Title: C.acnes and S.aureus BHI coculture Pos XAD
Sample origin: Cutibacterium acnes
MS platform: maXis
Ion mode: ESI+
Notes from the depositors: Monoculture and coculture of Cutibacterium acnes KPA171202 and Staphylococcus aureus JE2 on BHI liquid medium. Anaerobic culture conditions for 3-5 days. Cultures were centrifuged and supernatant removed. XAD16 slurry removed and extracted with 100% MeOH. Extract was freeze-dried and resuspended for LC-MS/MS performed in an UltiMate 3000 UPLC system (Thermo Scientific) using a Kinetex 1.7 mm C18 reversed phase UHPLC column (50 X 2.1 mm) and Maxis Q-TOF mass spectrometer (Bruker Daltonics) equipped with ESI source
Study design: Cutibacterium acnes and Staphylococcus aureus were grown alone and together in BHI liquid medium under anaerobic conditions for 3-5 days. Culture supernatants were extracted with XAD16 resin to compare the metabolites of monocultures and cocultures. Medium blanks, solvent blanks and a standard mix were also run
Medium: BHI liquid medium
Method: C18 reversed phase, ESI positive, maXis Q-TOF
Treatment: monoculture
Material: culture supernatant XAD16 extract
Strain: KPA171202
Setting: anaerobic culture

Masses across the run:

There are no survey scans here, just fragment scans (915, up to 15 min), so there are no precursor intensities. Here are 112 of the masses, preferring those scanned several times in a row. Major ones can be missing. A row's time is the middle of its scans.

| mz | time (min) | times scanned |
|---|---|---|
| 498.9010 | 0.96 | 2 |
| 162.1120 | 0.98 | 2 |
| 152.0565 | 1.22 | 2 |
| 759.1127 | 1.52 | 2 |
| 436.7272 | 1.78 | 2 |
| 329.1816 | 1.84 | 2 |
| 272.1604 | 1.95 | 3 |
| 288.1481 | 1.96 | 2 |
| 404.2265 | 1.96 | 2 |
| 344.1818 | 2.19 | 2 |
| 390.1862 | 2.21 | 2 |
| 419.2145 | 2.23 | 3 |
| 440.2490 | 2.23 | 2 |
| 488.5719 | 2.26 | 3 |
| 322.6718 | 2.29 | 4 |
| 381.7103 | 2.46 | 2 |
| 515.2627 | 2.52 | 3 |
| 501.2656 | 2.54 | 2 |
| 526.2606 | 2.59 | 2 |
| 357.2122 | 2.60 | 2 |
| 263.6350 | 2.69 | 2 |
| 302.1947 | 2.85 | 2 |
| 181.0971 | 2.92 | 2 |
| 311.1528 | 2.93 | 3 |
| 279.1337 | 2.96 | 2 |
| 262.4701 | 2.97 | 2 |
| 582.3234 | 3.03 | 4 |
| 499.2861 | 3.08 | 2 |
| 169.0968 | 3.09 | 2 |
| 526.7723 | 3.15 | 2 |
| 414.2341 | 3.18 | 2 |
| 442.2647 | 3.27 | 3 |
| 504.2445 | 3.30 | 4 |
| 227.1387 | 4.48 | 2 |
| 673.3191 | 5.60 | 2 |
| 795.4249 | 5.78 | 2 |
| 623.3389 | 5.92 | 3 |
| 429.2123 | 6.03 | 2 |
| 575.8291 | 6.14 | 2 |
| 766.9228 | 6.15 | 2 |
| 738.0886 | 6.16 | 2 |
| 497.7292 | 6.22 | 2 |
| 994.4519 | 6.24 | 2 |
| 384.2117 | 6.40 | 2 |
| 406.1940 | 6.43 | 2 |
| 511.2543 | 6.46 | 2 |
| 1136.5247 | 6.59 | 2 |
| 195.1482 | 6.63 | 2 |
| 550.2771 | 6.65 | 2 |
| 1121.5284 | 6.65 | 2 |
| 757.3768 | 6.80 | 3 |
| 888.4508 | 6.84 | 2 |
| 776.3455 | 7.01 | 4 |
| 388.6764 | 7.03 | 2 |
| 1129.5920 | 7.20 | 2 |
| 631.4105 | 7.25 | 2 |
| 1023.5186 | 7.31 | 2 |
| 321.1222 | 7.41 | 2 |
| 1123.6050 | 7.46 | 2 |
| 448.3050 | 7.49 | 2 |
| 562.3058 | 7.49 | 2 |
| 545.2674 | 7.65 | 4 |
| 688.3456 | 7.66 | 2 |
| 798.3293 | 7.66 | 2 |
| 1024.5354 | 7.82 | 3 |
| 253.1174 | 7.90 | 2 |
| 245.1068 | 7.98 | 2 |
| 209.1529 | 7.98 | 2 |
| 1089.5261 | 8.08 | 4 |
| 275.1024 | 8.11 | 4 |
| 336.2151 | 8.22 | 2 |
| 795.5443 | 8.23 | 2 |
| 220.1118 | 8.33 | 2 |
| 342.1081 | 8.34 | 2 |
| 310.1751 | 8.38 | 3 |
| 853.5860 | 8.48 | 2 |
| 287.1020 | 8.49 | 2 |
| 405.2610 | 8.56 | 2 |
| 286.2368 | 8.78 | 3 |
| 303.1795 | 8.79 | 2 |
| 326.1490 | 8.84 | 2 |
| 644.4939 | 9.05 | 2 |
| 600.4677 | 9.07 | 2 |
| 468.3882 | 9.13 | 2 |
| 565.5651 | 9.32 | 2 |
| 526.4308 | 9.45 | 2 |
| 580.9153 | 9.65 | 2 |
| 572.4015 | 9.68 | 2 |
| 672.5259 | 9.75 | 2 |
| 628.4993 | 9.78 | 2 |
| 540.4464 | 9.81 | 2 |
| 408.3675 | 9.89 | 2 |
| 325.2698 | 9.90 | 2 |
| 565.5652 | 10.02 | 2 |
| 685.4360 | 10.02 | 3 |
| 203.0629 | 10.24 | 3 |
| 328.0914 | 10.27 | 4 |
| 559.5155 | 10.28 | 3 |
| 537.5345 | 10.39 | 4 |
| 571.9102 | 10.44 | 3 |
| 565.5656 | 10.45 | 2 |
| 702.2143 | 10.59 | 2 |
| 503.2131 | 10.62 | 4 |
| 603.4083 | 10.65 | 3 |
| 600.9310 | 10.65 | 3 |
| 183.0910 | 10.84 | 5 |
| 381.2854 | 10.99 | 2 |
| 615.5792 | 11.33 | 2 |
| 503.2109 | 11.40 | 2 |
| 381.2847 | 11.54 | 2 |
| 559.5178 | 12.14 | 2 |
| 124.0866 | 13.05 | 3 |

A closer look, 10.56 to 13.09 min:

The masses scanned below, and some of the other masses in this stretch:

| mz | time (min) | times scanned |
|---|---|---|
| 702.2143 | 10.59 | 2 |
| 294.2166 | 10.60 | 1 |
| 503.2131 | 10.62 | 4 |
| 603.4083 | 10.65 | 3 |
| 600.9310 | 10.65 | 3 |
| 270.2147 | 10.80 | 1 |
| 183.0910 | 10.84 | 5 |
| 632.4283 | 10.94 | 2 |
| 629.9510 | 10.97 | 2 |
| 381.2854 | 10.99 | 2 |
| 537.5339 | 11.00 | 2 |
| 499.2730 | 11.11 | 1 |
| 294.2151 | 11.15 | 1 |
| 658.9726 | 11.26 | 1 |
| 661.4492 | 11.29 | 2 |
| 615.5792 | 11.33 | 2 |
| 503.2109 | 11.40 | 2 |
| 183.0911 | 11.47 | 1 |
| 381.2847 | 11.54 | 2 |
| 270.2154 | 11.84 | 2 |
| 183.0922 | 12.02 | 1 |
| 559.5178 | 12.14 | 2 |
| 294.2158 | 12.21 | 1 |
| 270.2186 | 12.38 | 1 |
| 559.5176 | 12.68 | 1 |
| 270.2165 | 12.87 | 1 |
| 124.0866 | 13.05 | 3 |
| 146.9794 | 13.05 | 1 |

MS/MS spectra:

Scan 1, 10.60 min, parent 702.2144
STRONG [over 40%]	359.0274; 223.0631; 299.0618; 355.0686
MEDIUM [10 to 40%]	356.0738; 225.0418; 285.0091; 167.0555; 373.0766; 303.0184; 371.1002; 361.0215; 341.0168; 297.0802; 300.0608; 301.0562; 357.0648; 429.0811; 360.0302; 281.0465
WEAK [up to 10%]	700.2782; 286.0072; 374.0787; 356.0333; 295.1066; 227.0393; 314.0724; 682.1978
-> Likely siloxane background ion. (p = 0.95)

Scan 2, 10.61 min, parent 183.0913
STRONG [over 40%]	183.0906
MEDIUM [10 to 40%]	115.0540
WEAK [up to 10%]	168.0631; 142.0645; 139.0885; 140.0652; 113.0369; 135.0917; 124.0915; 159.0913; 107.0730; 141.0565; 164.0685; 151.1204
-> Ion formula C12H11N2+; adduct and structure open.

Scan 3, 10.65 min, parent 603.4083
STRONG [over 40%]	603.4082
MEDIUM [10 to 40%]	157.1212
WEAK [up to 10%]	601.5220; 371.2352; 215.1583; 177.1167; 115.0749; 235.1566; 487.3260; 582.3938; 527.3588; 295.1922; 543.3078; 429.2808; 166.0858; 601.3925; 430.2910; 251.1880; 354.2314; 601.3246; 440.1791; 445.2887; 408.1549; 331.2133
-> Tentative composition C30H60NaO10+. A better scan would help confirm this.

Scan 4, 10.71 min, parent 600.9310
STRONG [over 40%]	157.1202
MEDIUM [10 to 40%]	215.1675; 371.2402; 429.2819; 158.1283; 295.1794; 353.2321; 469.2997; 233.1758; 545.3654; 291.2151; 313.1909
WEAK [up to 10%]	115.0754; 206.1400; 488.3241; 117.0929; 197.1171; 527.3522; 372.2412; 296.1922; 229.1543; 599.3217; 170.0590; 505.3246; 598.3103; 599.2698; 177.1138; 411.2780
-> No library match. No confident formula. Small ions: 158.1283 C7H16N3O+, 115.0754 C6H11O2+.

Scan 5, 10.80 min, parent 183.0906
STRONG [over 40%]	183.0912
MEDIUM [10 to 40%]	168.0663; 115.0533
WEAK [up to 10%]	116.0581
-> Ion formula C12H11N2+; adduct and structure open.

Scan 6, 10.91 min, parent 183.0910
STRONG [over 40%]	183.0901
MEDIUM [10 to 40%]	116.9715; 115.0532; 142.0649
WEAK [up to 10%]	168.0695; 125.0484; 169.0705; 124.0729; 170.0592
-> Ion formula C12H11N2+; adduct and structure open.

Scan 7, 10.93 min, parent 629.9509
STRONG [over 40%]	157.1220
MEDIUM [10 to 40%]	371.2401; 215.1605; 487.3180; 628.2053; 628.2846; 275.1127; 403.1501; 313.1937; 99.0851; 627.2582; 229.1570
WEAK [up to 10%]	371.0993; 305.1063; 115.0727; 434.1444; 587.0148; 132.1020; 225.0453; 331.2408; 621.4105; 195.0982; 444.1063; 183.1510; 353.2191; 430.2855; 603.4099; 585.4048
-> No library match. No confident formula. Small ions: 157.1220 C9H17O2+, 132.1020 C6H14NO2+.

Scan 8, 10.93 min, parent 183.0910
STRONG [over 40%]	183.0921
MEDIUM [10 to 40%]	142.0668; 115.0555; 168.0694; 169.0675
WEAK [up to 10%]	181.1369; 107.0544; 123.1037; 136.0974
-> Ion formula C12H11N2+; adduct and structure open.

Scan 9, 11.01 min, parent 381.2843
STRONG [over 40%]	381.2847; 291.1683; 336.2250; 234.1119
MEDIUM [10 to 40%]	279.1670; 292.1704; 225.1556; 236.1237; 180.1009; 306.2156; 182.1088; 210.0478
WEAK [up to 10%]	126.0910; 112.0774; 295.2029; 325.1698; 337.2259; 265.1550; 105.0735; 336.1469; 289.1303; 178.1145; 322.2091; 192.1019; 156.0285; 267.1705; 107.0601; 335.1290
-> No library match. No confident formula. Small ions: 126.0910 C7H12NO+, 107.0601 C6H7N2+.

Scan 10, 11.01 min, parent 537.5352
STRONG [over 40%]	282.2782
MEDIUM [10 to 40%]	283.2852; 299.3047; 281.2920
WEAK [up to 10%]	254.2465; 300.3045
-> [M+H]+ of C34H68N2O2; a weak lead is N-[2-(hexadecanoylamino)ethyl]hexadecanamide, CCCCCCCCCCCCCCCC(=O)NCCNC(=O)CCCCCCCCCCCCCCC or something close to it. (p = 0.66).
Peaks: m/z 282.2782 C18H36NO+ | m/z 299.3047 C18H39N2O+

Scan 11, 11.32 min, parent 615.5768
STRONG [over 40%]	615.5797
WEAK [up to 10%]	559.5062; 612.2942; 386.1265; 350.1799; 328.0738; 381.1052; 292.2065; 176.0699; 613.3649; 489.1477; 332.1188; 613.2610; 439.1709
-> Tentative composition C38H76N2NaO2+. This ion alone may not settle the call.

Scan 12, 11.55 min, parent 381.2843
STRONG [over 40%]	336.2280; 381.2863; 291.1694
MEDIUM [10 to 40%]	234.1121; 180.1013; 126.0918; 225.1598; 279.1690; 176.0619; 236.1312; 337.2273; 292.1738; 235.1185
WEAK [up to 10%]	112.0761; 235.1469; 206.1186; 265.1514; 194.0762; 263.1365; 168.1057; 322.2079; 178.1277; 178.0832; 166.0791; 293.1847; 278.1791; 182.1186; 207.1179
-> C20H37N4O3+; most likely C20H36N4O3 as [M+H]+. No structure assigned. (p = 0.83).
Chance of each structure for C20H36N4O3 [M+H]+: 0.11 CCCCN1C(=O)C(CC(=O)NCCCN(C)C)CC(C(=O)N(C)C)=C1C | 0.89 something else
Peaks: m/z 112.0761 C6H10NO+ | m/z 126.0918 C7H12NO+ | m/z 176.0619 C14H8+• | m/z 180.1013 C10H14NO2+ | m/z 225.1598 C12H21N2O2+ | m/z 279.1690 C15H23N2O3+ | m/z 293.1847 C16H25N2O3+ | m/z 336.2280 C18H30N3O3+ | m/z 381.2863 C20H37N4O3+ precursor

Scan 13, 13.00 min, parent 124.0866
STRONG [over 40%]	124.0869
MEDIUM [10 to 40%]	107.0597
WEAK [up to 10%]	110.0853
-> C6H10N3+; most likely C6H9N3 as [M+H]+. No structure assigned. A better scan would help confirm this. (p = 0.84).
Chance of each structure for C6H9N3 [M+H]+: 0.25 benzene-1,2,4-triamine, Nc1ccc(N)c(N)c1 | 0.08 benzene-1,3,5-triamine, Nc1cc(N)cc(N)c1 | 0.04 benzene-1,2,3-triamine, Nc1cccc(N)c1N | 0.63 something else
Peaks: m/z 107.0597 C6H7N2+ | m/z 124.0869 C6H10N3+ precursor

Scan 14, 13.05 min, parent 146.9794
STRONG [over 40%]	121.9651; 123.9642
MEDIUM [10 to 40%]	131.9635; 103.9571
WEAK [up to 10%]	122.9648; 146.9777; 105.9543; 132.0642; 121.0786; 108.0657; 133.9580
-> Likely inorganic or metal-containing ion. (p = 0.80)

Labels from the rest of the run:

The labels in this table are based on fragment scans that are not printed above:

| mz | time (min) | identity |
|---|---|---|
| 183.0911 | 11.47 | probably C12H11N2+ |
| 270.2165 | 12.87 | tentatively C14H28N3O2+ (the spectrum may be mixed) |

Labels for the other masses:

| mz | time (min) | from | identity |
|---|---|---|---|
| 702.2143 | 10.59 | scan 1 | probably a siloxane background ion |
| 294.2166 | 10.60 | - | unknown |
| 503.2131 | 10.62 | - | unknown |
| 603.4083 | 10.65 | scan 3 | tentatively C30H60NaO10+ |
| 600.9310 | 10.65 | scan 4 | unknown |
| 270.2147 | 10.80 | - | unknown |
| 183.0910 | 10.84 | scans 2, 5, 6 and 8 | probably C12H11N2+ |
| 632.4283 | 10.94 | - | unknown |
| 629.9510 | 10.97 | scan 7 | unknown |
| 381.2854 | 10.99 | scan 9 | unknown |
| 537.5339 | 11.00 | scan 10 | tentatively N-[2-(hexadecanoylamino)ethyl]hexadecanamide or an isomer, C34H68N2O2 [M+H]+, usually a lab contaminant |
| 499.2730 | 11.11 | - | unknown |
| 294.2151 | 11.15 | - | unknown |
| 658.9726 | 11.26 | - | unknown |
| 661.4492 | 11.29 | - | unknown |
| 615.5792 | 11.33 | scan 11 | tentatively C38H76N2NaO2+ |
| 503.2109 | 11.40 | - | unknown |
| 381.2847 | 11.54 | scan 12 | probably C20H36N4O3 [M+H]+ |
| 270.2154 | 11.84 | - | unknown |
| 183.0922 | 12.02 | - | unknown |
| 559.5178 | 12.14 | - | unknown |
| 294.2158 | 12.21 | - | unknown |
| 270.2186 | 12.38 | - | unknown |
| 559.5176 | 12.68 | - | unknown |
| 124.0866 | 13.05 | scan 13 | probably C6H9N3 [M+H]+ |
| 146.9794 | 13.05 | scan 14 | probably an inorganic or metal-containing ion |